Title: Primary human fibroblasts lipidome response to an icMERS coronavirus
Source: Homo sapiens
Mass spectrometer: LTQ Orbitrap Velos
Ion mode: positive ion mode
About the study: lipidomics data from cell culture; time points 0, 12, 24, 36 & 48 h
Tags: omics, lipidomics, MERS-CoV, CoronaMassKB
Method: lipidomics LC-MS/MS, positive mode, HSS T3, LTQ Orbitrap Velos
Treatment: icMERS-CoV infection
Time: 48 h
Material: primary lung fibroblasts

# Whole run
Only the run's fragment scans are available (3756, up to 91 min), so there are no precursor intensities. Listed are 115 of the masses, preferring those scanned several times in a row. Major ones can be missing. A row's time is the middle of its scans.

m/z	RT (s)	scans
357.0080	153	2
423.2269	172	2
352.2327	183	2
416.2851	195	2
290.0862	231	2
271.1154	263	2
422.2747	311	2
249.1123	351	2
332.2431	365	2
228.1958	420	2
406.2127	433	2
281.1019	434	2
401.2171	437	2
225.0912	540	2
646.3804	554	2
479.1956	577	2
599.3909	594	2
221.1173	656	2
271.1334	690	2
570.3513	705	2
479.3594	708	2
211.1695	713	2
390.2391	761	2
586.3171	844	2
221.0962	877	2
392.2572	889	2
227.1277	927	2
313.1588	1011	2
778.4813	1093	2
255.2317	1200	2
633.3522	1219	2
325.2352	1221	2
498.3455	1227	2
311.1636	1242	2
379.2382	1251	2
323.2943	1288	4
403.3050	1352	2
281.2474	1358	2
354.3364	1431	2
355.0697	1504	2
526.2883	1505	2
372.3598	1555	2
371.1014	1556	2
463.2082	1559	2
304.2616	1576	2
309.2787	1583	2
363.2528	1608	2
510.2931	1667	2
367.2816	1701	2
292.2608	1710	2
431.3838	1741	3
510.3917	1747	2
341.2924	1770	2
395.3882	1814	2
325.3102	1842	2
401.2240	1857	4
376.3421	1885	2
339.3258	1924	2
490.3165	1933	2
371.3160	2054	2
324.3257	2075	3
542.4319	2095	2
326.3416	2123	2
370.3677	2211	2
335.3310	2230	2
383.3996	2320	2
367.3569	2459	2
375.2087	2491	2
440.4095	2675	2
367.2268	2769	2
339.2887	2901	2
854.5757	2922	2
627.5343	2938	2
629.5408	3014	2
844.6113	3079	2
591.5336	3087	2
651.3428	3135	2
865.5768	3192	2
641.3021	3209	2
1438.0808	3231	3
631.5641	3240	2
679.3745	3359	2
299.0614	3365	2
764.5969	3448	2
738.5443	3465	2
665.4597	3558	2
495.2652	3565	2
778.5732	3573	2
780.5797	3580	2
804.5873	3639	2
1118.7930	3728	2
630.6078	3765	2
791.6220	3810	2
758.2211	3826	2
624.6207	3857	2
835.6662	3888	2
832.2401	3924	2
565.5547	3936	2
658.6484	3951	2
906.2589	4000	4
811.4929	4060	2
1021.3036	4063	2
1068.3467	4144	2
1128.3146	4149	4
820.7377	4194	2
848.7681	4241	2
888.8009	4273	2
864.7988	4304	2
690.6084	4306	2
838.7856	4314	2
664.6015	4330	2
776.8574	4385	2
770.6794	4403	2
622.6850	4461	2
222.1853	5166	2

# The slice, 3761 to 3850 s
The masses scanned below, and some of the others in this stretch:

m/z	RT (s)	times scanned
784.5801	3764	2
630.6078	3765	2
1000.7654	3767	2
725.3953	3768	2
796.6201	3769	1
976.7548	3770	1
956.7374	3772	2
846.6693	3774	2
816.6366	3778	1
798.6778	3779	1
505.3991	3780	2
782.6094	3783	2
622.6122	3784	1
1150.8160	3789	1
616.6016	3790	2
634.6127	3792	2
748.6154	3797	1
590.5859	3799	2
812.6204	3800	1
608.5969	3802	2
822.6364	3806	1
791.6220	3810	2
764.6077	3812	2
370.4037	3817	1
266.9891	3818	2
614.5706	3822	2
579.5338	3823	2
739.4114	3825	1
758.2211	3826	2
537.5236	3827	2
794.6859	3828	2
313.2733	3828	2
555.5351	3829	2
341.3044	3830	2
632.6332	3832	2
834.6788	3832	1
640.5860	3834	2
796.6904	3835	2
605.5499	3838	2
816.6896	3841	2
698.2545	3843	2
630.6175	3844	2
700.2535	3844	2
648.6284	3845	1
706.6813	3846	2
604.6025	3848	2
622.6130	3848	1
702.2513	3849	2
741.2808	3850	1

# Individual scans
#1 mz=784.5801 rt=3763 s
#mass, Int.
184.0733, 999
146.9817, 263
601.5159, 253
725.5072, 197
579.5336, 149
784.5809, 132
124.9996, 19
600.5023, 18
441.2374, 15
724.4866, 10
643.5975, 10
Best ion formula, uncertain: C42H84NNaO8P+. Class: Glycerophospholipids.
Fragment ions: 146.9817 = C2H5NaO4P+; 725.5072 = C39H75NaO8P+; 784.5809 = C42H84NNaO8P+ precursor

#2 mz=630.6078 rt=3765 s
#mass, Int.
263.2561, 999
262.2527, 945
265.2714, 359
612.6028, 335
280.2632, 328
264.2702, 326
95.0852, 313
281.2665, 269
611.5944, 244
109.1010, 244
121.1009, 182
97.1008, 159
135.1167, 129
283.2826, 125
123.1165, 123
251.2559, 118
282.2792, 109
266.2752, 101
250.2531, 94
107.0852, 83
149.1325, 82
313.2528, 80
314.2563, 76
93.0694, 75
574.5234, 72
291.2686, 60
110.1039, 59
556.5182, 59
Small ions: 149.1325 C11H17+, 135.1167 C10H15+, 123.1165 C9H15+, 121.1009 C9H13+, 109.1010 C8H13+, 107.0852 C8H11+, 97.1008 C7H13+, 95.0852 C7H11+, 93.0694 C7H9+.

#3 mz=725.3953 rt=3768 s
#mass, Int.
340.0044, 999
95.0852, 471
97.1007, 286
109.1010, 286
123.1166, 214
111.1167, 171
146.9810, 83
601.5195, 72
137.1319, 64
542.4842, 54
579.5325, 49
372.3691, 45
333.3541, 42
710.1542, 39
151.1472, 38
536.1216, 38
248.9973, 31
Small ions: 137.1319 C10H17+, 123.1166 C9H15+, 111.1167 C8H15+, 109.1010 C8H13+, 97.1007 C7H13+, 95.0852 C7H11+.

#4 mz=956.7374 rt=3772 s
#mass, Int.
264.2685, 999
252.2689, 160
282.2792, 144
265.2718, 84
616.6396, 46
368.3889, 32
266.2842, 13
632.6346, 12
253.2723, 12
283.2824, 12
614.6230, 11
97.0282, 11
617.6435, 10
Tentatively the lipid Hex2Cer 42:1;O2 (C54H103NO13, [M+H-H2O]+).
Fragment ions: 252.2689 = C17H34N+; 264.2685 = C18H34N+; 282.2792 = C18H36NO+; 616.6396 = C42H82NO+

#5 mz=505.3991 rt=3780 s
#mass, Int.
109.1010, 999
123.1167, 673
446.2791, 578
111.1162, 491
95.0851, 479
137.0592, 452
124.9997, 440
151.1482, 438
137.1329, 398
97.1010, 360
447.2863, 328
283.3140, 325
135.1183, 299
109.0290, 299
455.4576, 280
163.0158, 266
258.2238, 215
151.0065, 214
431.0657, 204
Small ions: 151.1482 C11H19+, 137.1329 C10H17+, 123.1167 C9H15+, 111.1162 C8H15+, 109.1010 C8H13+, 109.0290 C6H5O2+, 97.1010 C7H13+, 95.0851 C7H11+.

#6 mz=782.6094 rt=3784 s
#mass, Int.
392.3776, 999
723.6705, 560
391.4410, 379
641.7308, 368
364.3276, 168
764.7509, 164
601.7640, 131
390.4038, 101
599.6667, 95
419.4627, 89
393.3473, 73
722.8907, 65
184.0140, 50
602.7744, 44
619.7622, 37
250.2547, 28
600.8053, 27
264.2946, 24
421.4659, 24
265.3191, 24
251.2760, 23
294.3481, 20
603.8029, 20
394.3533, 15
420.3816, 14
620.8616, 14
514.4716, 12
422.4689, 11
The ion is C45H85NO7P+. This scan alone may not settle the call. Some main peaks are unassigned, so the spectrum may be mixed.

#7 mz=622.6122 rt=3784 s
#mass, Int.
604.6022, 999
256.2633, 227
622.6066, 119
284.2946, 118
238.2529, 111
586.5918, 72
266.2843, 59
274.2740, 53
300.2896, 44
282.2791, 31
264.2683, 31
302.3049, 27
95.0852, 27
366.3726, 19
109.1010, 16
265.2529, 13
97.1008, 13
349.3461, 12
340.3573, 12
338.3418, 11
C40H80NO3+; most likely C40H79NO3 as [M+H]+. No structure assigned. Class: Sphingolipids.
Fragment ions: 238.2529 = C16H32N+; 256.2633 = C16H34NO+; 266.2843 = C18H36N+; 274.2740 = C16H36NO2+; 284.2946 = C18H38NO+; 300.2896 = C18H38NO2+; 586.5918 = C40H76NO+; 604.6022 = C40H78NO2+; 622.6066 = C40H80NO3+ precursor

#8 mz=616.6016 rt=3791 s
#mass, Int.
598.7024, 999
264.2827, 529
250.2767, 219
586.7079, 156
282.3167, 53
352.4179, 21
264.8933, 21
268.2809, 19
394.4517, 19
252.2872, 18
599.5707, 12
The ion is C41H78NO2+. This scan alone may not settle the call. Some main peaks are unassigned, so the spectrum may be mixed.

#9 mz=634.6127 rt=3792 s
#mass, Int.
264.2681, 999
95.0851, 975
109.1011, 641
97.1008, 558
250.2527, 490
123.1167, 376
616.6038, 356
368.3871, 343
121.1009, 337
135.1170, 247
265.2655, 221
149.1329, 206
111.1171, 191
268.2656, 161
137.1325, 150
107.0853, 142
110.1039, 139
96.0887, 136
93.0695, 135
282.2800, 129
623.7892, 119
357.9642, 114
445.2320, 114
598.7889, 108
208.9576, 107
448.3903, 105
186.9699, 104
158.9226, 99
Cer 41:2;O2, C41H79NO3, [M+H]+; ceramide by its class-specific fragments.
Fragment ions: 93.0695 = C7H9+; 95.0851 = C7H11+; 97.1008 = C7H13+; 107.0853 = C8H11+; 109.1011 = C8H13+; 111.1171 = C8H15+; 121.1009 = C9H13+; 123.1167 = C9H15+; 135.1170 = C10H15+; 137.1325 = C10H17+; 149.1329 = C11H17+; 250.2527 = C17H32N+; 264.2681 = C18H34N+; 282.2800 = C18H36NO+; 368.3871 = C24H50NO+; 448.3903 = C29H52O3+•; 616.6038 = C41H78NO2+

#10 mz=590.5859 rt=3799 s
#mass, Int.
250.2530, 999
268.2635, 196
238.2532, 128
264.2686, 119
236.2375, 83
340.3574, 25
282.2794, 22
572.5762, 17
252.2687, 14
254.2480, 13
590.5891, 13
The ion is C39H76NO2+. Class: Sphingolipids.
Fragment ions: 236.2375 = C16H30N+; 238.2532 = C16H32N+; 250.2530 = C17H32N+; 264.2686 = C18H34N+; 268.2635 = C17H34NO+; 590.5891 = C39H76NO2+ precursor

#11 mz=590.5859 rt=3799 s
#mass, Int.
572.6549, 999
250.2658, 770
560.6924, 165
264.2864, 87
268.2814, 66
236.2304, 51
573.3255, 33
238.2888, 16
The ion is C39H76NO2+. This scan alone may not settle the call. Some main peaks are unassigned, so the spectrum may be mixed.

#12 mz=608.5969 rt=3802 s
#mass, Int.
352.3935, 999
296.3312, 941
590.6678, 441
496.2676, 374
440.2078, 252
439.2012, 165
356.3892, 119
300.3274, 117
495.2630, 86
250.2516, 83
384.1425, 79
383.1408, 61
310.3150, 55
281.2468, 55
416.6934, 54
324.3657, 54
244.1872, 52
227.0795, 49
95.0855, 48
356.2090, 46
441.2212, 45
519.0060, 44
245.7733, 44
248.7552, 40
Tentatively the lipid Cer 39:1;O2 (C39H77NO3, [M+H]+). This scan alone may not settle the call.
Fragment ions: 95.0855 = C7H11+; 250.2516 = C17H32N+; 281.2468 = C18H33O2+; 296.3312 = C20H42N+; 352.3935 = C24H50N+; 356.3892 = C23H50NO+

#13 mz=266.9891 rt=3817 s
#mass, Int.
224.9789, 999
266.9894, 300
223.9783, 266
Reads as inorganic or metal-containing ion.

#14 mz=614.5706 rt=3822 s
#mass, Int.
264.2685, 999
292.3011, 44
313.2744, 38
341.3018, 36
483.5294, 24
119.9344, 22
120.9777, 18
Tentatively the lipid Cer 37:0;O4 (C37H75NO5, [M+H]+).
Fragment ions: 264.2685 = C18H34N+

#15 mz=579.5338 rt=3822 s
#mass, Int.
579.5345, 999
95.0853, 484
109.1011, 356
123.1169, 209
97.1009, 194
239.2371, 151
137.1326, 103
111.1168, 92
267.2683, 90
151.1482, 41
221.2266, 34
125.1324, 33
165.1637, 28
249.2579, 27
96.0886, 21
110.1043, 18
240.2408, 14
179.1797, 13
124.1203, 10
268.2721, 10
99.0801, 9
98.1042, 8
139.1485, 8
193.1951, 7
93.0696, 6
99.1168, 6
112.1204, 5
Best ion formula, uncertain: C37H71O4+.
Fragment ions: 95.0853 = C7H11+; 97.1009 = C7H13+; 109.1011 = C8H13+; 111.1168 = C8H15+; 123.1169 = C9H15+; 125.1324 = C9H17+; 137.1326 = C10H17+; 151.1482 = C11H19+; 165.1637 = C12H21+; 221.2266 = C16H29+; 239.2371 = C16H31O+; 249.2579 = C18H33+; 267.2683 = C18H35O+; 579.5345 = C37H71O4+ precursor

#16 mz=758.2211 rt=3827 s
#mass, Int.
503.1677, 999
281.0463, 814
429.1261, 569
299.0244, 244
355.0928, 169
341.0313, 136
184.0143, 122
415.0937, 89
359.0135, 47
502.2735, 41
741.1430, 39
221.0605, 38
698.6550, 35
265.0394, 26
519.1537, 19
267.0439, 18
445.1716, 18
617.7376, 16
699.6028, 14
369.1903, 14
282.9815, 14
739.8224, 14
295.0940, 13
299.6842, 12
Reads as siloxane background ion. This scan alone may not settle the call.

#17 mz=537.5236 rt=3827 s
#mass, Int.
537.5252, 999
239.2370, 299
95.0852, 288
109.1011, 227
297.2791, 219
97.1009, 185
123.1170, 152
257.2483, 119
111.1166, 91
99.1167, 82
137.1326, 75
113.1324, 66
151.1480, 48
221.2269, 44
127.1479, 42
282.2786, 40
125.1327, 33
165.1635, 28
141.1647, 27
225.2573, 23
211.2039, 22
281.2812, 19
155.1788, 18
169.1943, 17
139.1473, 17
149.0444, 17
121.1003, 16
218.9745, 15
Tentative formulas, best first: C35H69O3+ 0.85. If right, neutral C35H68O3, [M+H]+. Under C35H69O3+: assigned ions: 297.2791 C19H37O2+, 257.2483 C16H33O2+, 239.2370 C16H31O+, 225.2573 C16H33+, 221.2269 C16H29+, 169.1943 C12H25+, 165.1635 C12H21+, 155.1788 C11H23+, 151.1480 C11H19+, 139.1473 C10H19+, 137.1326 C10H17+, 127.1479 C9H19+, 125.1327 C9H17+, 123.1170 C9H15+, 121.1003 C9H13+, 113.1324 C8H17+, 111.1166 C8H15+, 109.1011 C8H13+, 99.1167 C7H15+, 97.1009 C7H13+, 95.0852 C7H11+.

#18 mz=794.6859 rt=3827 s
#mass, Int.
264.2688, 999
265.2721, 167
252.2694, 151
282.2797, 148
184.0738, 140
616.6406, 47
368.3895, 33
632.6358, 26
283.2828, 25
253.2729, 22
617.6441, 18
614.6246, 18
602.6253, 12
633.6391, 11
C48H92NO7+; most likely C48H93NO8 as [M+H-H2O]+. No structure assigned. Class: Sphingolipids.
Fragment ions: 252.2694 = C17H34N+; 264.2688 = C18H34N+; 282.2797 = C18H36NO+; 616.6406 = C42H82NO+

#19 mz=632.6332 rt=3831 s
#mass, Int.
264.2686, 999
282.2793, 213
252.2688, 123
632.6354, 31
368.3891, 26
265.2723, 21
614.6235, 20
The fragments point to ceramide: Cer 18:1;O2/24:0, C42H83NO3, [M+H-H2O]+.
Fragment ions: 252.2688 = C17H34N+; 264.2686 = C18H34N+; 282.2793 = C18H36NO+; 632.6354 = C42H82NO2+ precursor

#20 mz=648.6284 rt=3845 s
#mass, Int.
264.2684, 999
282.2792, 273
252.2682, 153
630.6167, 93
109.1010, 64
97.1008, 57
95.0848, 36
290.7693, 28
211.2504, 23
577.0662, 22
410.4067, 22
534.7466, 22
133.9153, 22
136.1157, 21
ceramide; Cer 18:1;O2/24:1; C42H81NO3; [M+H]+.
Fragment ions: 97.1008 = C7H13+; 109.1010 = C8H13+; 252.2682 = C17H34N+; 264.2684 = C18H34N+; 282.2792 = C18H36NO+; 630.6167 = C42H80NO2+

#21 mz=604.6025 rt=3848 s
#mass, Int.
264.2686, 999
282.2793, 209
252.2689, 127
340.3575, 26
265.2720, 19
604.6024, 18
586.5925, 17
[M+H-H2O]+ of Cer 18:1;O2/22:0, C40H79NO3 (rule-based lipid annotation).
Fragment ions: 252.2689 = C17H34N+; 264.2686 = C18H34N+; 282.2793 = C18H36NO+; 604.6024 = C40H78NO2+ precursor

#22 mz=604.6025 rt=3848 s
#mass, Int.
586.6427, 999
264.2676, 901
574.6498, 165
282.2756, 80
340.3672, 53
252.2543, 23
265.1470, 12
ceramide; Cer 18:1;O2/22:0; C40H79NO3; [M+H-H2O]+. Double-bond positions are not determined.
Fragment ions: 264.2676 = C18H34N+

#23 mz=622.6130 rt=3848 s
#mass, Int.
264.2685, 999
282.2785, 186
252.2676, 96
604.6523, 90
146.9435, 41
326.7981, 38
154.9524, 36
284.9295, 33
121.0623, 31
[M+H]+ of Cer 18:1;O2/22:0, C40H79NO3 (rule-based lipid annotation).
Fragment ions: 252.2676 = C17H34N+; 264.2685 = C18H34N+; 282.2785 = C18H36NO+

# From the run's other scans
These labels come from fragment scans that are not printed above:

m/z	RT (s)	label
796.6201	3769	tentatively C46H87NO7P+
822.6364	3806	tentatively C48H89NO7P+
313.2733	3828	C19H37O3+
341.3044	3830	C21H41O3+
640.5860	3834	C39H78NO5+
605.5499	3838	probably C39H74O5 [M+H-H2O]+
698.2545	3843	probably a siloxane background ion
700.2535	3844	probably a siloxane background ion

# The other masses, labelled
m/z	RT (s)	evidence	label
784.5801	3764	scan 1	tentatively C42H84NNaO8P+
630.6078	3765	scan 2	not assigned
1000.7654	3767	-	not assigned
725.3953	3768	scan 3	not assigned
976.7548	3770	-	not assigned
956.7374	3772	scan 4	tentatively Hex2Cer 42:1;O2, C54H103NO13 [M+H-H2O]+
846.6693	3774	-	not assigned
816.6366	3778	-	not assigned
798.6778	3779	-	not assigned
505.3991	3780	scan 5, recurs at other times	not assigned (perhaps background, or a peak's tail)
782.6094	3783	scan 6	probably C45H85NO7P+ (the spectrum may be mixed)
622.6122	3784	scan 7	probably C40H79NO3 [M+H]+
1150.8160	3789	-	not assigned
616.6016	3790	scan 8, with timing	probably [M+H-H2O]+ of the molecule that gives 634.6127 (Cer 41:2;O2)
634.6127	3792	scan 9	Cer 41:2;O2, C41H79NO3 [M+H]+
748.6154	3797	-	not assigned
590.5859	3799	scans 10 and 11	C39H76NO2+
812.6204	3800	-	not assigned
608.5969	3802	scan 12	tentatively Cer 39:1;O2, C39H77NO3 [M+H]+
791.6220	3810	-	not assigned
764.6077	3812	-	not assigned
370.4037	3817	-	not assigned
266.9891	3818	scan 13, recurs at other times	probably an inorganic or metal-containing ion (perhaps background, or a peak's tail)
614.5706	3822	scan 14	tentatively Cer 37:0;O4, C37H75NO5 [M+H]+
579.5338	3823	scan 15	tentatively C37H71O4+
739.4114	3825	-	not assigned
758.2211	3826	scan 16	probably a siloxane background ion
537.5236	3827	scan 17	not assigned
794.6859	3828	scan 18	probably C48H93NO8 [M+H-H2O]+
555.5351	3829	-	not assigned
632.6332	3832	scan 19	Cer 18:1;O2/24:0, C42H83NO3 [M+H-H2O]+
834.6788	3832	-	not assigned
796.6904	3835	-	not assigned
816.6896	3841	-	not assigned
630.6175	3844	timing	probably [M+H-H2O]+ of the molecule that gives 648.6284 (Cer 18:1;O2/24:1)
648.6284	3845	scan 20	Cer 18:1;O2/24:1, C42H81NO3 [M+H]+
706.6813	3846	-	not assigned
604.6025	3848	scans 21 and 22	Cer 18:1;O2/22:0, C40H79NO3 [M+H-H2O]+
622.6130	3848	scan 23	Cer 18:1;O2/22:0, C40H79NO3 [M+H]+
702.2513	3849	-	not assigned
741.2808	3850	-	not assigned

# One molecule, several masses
- At 3792 s, 2 masses probably come from one molecule, Cer 41:2;O2 (C41H79NO3): 634.6127 [M+H]+ and 616.6016 [M+H-H2O]+.
- At 3845 s, 2 masses probably come from one molecule, Cer 18:1;O2/24:1 (C42H81NO3): 648.6284 [M+H]+ and 630.6175 [M+H-H2O]+.